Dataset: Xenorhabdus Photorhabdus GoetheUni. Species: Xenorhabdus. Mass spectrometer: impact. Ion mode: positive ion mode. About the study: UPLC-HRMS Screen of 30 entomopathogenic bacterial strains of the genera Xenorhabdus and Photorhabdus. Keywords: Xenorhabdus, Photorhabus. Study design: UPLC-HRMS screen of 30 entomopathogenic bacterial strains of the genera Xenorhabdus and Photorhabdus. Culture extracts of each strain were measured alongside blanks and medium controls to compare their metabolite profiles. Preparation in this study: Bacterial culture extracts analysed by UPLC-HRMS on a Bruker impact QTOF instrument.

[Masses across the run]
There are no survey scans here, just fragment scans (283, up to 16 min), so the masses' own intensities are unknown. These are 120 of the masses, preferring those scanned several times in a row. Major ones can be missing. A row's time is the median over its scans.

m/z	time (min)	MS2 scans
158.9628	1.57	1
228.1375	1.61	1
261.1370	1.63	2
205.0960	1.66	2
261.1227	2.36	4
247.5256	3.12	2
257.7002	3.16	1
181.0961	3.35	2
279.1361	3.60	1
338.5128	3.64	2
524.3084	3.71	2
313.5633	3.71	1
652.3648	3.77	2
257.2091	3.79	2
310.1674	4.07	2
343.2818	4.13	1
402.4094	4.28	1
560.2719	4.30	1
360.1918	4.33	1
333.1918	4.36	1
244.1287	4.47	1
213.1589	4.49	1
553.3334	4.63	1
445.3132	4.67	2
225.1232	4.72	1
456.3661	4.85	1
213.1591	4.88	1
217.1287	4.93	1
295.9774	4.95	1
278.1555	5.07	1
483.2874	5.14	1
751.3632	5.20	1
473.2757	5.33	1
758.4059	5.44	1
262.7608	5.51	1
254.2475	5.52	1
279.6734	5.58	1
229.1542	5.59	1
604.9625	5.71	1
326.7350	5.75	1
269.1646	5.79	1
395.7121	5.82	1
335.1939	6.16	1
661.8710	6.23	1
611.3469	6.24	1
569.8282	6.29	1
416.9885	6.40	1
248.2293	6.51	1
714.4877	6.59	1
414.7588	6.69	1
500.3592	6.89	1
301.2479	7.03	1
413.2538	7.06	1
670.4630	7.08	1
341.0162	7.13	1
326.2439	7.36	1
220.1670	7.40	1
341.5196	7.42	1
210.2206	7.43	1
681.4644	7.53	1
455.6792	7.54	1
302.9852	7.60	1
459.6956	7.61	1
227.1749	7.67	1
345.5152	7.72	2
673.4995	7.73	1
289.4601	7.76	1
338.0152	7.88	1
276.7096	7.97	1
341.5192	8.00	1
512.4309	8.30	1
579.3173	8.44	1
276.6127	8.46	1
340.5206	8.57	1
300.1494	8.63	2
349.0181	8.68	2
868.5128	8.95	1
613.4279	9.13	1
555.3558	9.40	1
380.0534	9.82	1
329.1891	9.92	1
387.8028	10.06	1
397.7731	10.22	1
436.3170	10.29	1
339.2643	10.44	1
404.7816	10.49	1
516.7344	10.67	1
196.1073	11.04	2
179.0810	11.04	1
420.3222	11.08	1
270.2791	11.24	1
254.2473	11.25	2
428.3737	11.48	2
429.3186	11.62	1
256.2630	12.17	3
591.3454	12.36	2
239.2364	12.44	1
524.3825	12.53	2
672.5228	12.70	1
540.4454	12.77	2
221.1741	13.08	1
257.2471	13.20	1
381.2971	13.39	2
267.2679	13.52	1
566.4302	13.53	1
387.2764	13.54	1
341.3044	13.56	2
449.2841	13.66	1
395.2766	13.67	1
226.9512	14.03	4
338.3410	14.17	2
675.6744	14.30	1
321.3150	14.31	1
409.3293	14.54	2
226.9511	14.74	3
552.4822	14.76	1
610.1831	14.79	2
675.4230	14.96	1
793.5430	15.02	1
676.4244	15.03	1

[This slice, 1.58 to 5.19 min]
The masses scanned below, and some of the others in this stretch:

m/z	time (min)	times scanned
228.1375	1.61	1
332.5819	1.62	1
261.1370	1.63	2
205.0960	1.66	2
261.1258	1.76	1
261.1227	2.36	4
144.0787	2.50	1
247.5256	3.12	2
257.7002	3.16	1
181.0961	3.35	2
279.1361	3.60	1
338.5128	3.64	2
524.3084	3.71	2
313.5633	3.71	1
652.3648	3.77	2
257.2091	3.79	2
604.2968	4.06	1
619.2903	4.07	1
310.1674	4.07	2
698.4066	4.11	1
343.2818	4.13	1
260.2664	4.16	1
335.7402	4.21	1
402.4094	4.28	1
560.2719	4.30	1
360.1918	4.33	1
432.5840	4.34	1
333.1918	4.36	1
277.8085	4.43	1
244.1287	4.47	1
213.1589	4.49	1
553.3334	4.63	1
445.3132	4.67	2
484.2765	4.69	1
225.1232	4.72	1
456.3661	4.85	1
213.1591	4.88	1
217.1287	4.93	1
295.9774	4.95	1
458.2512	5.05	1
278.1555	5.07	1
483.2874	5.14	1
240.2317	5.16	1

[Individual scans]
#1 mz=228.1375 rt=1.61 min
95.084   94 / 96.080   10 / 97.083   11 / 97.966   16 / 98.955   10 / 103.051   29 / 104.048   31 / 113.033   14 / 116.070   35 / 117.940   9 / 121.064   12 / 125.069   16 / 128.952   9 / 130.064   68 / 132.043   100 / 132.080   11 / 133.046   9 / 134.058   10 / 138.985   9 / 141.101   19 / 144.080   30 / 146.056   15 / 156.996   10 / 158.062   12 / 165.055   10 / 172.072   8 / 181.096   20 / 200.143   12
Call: Ion C15H18NO+, likely [M+H]+ of C15H17NO; structure open.
Peak assignments:
- 95.084 = C7H11+
- 96.080 = C6H10N+
- 104.048 = C7H6N+
- 121.064 = C8H9O+
- 130.064 = C9H8N+ (loss of C6H10O)
- 132.043 = C8H6NO+ (loss of C7H12)
- 132.080 = C9H10N+ (loss of C6H8O)
- 134.058 = C8H8NO+ (loss of C7H10)
- 144.080 = C10H10N+ (loss of C5H8O)
- 172.072 = C11H10NO+ (loss of C4H8)
- 200.143 = C14H18N+ (loss of CO)

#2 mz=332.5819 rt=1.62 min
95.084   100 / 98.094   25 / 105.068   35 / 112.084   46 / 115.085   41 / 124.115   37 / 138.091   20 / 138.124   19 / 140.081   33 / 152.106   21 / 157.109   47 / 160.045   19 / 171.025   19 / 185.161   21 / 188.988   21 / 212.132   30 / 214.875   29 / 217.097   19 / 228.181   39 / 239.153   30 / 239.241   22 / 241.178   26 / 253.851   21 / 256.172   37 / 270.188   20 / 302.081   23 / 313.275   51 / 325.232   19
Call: By mass alone: 115.085 C5H11N2O+, 98.094 C6H12N+.

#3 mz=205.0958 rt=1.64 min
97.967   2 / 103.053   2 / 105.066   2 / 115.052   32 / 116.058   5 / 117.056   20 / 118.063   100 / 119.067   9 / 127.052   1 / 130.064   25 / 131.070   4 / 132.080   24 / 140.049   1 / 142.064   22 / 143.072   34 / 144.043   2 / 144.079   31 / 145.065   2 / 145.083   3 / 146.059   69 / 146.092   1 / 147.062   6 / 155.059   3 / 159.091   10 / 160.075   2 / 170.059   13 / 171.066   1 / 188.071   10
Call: Level 2: Tryptophan | C11H12N2O2 | [M+H]+ | NC(Cc1c[nH]c2ccccc12)C(=O)O.
Peak assignments:
- 115.052 = C9H7+ (loss of C2H6N2O2)
- 118.063 = C8H8N+ (loss of C3H5NO2)
- 127.052 = C10H7+ (loss of CH6N2O2)
- 130.064 = C9H8N+ indolylmethyl (quinolinium)
- 132.080 = C9H10N+ (loss of C2H3NO2)
- 142.064 = C10H8N+ (loss of CH5NO2)
- 144.079 = C10H10N+ (loss of CH3NO2)
- 146.059 = C9H8NO+ (loss of C2H5NO)
- 159.091 = C10H11N2+ tryptophan immonium
- 170.059 = C11H8NO+ (loss of H2O + NH3)

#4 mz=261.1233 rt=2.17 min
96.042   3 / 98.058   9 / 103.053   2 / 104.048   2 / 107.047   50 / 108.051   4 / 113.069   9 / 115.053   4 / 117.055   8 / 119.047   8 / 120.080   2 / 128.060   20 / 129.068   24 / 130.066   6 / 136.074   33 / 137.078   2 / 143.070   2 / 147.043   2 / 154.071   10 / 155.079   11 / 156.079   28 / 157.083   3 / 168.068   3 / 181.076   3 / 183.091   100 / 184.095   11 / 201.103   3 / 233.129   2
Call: Tentatively cyclo(tyrosyl-prolyl), O=C1NC(Cc2ccc(O)cc2)C(=O)N2CCCC12 or a related isomer (C14H16N2O3, [M+H]+).
Peak assignments:
- 98.058 = C5H8NO+
- 107.047 = C7H7O+
- 113.069 = C5H9N2O+
- 115.053 = C9H7+
- 119.047 = C8H7O+
- 129.068 = C10H9+
- 136.074 = C8H10NO+
- 155.079 = C7H11N2O2+
- 156.079 = C11H10N+
- 183.091 = C12H11N2+ (loss of C2H6O3)

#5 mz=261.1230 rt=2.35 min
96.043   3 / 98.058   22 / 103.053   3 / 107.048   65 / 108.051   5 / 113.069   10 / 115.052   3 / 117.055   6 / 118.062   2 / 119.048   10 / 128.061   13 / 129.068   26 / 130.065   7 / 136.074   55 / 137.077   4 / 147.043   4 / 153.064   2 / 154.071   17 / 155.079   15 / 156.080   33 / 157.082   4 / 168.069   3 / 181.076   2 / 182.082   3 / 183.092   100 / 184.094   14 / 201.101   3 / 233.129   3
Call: Tentatively cyclo(tyrosyl-prolyl), O=C1NC(Cc2ccc(O)cc2)C(=O)N2CCCC12 or a related isomer (C14H16N2O3, [M+H]+).
Peak assignments:
- 98.058 = C5H8NO+
- 107.048 = C7H7O+
- 113.069 = C5H9N2O+
- 117.055 = C5H9O3+
- 119.048 = C8H7O+
- 129.068 = C10H9+
- 130.065 = C9H8N+
- 136.074 = C8H10NO+
- 147.043 = C9H7O2+
- 155.079 = C7H11N2O2+
- 156.080 = C11H10N+
- 183.092 = C12H11N2+ (loss of C2H6O3)

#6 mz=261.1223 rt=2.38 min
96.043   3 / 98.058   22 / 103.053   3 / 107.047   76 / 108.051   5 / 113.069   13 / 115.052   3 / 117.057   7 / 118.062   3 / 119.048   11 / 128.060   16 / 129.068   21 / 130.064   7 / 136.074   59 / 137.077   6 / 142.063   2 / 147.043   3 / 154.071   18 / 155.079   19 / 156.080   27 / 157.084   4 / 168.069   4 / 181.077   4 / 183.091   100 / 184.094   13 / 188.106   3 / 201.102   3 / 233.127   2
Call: Tentatively cyclo(tyrosyl-prolyl), O=C1NC(Cc2ccc(O)cc2)C(=O)N2CCCC12 or a related isomer (C14H16N2O3, [M+H]+).
Peak assignments:
- 98.058 = C5H8NO+
- 107.047 = C7H7O+
- 113.069 = C5H9N2O+
- 119.048 = C8H7O+
- 129.068 = C10H9+
- 130.064 = C9H8N+
- 136.074 = C8H10NO+
- 155.079 = C7H11N2O2+
- 156.080 = C11H10N+
- 183.091 = C12H11N2+ (loss of C2H6O3)

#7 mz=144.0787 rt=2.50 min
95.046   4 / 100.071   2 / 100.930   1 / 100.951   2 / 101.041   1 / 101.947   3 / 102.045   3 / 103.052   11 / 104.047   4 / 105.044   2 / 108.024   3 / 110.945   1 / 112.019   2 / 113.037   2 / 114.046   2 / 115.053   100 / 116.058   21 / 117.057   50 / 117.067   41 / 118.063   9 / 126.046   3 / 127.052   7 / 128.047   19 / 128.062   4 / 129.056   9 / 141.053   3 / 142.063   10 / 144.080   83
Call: Ion formula C10H10N+; adduct and structure open.
Peak assignments:
- 103.052 = C8H7+ (loss of C2H3N)
- 115.053 = C9H7+ (loss of CH3N)
- 117.067 = C9H9+ (loss of HCN)
- 127.052 = C10H7+ (loss of NH3)
- 128.047 = C9H6N+ (loss of CH4)
- 144.080 = C10H10N+ (precursor)

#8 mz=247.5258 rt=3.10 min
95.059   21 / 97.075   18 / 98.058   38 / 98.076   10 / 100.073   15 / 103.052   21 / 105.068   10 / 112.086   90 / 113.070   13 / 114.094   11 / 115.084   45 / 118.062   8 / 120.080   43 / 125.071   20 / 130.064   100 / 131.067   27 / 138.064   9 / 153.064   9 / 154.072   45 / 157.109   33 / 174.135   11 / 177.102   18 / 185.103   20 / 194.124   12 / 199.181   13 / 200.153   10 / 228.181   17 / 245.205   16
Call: Unassigned.

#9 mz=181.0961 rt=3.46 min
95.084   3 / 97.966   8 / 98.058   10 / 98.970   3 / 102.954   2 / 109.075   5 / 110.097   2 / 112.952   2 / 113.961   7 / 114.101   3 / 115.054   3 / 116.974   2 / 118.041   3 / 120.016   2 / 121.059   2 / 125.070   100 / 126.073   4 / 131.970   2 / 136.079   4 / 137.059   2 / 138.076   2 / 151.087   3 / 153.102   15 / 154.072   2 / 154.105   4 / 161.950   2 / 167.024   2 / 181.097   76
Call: Tentative composition C9H13N2O2+. This scan alone may not settle the call.
Peak assignments:
- 98.058 = C5H8NO+ (loss of C4H5NO)
- 109.075 = C6H9N2+ (loss of C3H4O2)
- 125.070 = C6H9N2O+ (loss of C3H4O)
- 153.102 = C8H13N2O+ (loss of CO)
- 181.097 = C9H13N2O2+ (precursor)

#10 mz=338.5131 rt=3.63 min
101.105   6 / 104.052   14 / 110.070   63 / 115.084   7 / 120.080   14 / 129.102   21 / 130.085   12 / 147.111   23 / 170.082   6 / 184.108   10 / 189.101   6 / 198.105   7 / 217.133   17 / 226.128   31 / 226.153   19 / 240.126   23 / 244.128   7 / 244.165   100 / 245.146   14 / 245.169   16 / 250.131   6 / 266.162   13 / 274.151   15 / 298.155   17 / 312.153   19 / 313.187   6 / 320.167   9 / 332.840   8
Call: By mass alone: 115.084 C5H11N2O+, 101.105 C5H13N2+.

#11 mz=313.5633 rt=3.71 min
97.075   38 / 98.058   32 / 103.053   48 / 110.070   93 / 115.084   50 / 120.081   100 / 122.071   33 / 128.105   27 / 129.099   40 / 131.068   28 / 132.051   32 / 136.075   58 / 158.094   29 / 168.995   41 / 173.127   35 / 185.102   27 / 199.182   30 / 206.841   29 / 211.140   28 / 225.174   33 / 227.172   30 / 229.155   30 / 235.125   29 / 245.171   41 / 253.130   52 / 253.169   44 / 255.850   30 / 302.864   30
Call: By mass alone: 97.075 C5H9N2+.

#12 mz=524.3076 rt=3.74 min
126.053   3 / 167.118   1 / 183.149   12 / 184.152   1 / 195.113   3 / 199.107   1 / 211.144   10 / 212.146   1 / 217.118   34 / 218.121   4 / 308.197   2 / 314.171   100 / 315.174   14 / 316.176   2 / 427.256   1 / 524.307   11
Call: Ion C25H42N5O7+, likely [M+H]+ of C25H41N5O7; structure open.
Peak assignments:
- 183.149 = C10H19N2O+
- 524.307 = C25H42N5O7+ (precursor)
Structure candidates for C25H41N5O7 [M+H]+, most likely first:
- CCC(C)C(NC(=O)C1CCCN1)C(=O)N1CCCC1C(=O)N1CCCC1C(=O)NC(C(=O)O)C(C)O (in silico): 0.16
- CC(C)CC(NC(=O)C1CCCN1)C(=O)N1CCCC1C(=O)N1CCCC1C(=O)NC(C(=O)O)C(C)O (in silico): 0.08
- none of these: 0.76

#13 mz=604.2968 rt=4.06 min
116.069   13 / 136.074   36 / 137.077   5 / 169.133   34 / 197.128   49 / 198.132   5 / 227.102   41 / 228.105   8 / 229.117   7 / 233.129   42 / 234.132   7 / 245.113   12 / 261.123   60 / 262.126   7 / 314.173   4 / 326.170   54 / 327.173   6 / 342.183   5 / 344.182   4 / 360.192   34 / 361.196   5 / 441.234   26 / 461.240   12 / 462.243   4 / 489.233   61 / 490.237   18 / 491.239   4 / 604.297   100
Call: [M+H]+ of C29H41N5O9; probably beta-casochemotide-1, CC(C)C(NC(=O)C1CCCN1C(=O)C(N)Cc1ccc(O)cc1)C(=O)NC(CCC(=O)O)C(=O)N1CCCC1C(=O)O or a near isomer.
Peak assignments:
- 116.069 = C5H10NO2+
- 136.074 = C8H10NO+
- 169.133 = C9H17N2O+
- 197.128 = C10H17N2O2+
- 229.117 = C10H17N2O4+
- 314.173 = C19H24NO3+
- 342.183 = C12H28N3O8+
- 344.182 = C20H26NO4+
- 489.233 = C24H33N4O7+
- 604.297 = C29H42N5O9+ (precursor)

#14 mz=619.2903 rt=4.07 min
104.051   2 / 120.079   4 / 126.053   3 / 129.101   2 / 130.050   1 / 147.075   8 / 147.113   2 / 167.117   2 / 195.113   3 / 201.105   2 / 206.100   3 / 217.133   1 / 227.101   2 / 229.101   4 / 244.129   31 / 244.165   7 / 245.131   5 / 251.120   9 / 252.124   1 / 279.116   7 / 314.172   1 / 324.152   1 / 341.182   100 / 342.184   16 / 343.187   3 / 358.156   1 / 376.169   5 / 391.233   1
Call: Ion C29H43N6O7S+, likely [M+H]+ of C29H42N6O7S; structure open. Likely class: Polypeptides.
Peak assignments:
- 147.075 = C5H11N2O3+
Structure candidates for C29H42N6O7S [M+H]+, most likely first:
- CSCCC(N)C(=O)NC(Cc1ccccc1)C(=O)N1CCCC1C(=O)N1CCCC1C(=O)NC(CCC(N)=O)C(=O)O (in silico): 0.22
- none of these: 0.78

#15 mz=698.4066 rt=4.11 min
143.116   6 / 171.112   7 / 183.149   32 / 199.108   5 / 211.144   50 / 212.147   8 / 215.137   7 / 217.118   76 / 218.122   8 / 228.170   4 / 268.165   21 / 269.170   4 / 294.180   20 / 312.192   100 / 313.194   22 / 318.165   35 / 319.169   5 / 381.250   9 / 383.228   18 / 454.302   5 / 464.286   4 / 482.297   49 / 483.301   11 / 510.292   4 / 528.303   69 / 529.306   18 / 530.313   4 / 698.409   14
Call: Ion C32H56N7O10+, likely [M+H]+ of C32H55N7O10; structure open. Likely class: Polypeptides.
Peak assignments:
- 143.116 = C7H15N2O+
- 171.112 = C8H15N2O2+
- 183.149 = C10H19N2O+
- 211.144 = C11H19N2O2+
- 215.137 = C10H19N2O3+
- 698.409 = C32H56N7O10+ (precursor)

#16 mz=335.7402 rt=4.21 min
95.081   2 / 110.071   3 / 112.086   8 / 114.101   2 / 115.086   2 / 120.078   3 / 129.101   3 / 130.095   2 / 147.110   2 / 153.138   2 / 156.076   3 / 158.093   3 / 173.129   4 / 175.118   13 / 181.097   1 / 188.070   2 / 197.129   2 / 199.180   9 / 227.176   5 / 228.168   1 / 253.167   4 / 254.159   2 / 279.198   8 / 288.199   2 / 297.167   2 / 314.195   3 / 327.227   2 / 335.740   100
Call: By mass alone: 115.086 C5H11N2O+.

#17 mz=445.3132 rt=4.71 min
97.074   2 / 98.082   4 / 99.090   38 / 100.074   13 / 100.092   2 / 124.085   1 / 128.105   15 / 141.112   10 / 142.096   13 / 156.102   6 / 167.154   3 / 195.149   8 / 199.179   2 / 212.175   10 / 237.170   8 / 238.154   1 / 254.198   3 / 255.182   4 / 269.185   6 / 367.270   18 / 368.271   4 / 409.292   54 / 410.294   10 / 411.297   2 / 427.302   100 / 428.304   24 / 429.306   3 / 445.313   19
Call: Tentative composition C20H41N6O5+. This ion alone may not settle the call.
Peak assignments:
- 99.090 = C5H11N2+
- 100.074 = C5H10NO+
- 128.105 = C7H14NO+
- 141.112 = C6H13N4+
- 142.096 = C6H12N3O+
- 156.102 = C8H14NO2+
- 195.149 = C11H19N2O+
- 367.270 = C19H35N4O3+ (loss of CH6N2O2)
- 409.292 = C20H37N6O3+ (loss of 2 H2O)
- 427.302 = C20H39N6O4+ (loss of H2O)
- 445.313 = C20H41N6O5+ (precursor)

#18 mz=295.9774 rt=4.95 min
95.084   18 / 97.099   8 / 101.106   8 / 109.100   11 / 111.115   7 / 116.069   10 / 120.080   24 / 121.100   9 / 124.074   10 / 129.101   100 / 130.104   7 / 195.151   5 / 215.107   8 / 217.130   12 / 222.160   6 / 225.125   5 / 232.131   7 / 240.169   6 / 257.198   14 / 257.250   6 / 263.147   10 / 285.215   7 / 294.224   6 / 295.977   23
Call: No annotation.

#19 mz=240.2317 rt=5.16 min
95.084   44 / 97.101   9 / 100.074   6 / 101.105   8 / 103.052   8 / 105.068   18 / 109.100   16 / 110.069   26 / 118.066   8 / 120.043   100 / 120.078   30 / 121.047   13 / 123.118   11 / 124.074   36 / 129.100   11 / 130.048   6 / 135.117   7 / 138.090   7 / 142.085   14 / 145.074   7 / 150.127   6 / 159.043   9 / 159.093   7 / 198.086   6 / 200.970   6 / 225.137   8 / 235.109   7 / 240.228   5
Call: Tentative composition C15H30NO+. This scan alone may not settle the call.

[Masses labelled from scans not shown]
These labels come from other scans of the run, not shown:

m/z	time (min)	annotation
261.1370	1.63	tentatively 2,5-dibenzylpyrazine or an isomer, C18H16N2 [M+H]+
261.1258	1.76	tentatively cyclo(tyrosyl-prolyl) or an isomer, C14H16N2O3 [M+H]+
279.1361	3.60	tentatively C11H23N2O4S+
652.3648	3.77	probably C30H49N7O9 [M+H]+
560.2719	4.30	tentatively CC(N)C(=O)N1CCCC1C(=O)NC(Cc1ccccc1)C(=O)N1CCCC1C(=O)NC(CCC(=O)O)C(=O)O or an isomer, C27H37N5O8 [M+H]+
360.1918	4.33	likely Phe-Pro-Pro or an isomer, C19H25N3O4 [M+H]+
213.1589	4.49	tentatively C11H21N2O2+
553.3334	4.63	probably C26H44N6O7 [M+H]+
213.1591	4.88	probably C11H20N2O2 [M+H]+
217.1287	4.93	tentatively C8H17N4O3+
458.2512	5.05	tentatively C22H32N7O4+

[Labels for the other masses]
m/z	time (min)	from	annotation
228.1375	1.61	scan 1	probably C15H17NO [M+H]+
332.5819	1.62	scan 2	unknown
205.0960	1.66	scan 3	putatively Tryptophan, C11H12N2O2 [M+H]+
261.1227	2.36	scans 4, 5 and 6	tentatively cyclo(tyrosyl-prolyl) or an isomer, C14H16N2O3 [M+H]+
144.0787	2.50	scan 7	C10H10N+
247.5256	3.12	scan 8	unknown
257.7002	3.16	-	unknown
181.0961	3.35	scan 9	tentatively C9H13N2O2+
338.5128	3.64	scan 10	unknown
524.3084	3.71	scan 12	probably C25H41N5O7 [M+H]+
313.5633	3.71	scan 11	unknown
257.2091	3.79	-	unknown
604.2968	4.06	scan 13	likely beta-casochemotide-1 or an isomer, C29H41N5O9 [M+H]+
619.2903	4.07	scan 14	probably C29H42N6O7S [M+H]+
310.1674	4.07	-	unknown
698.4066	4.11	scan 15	probably C32H55N7O10 [M+H]+
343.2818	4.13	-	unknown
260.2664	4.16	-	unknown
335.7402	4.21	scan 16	unknown
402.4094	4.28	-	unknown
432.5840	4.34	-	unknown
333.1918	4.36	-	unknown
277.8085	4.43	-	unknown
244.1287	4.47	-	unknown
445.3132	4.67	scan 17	tentatively C20H41N6O5+
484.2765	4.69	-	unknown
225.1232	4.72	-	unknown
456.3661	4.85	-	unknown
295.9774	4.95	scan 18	unknown
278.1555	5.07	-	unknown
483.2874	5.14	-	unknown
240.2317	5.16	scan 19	tentatively C15H30NO+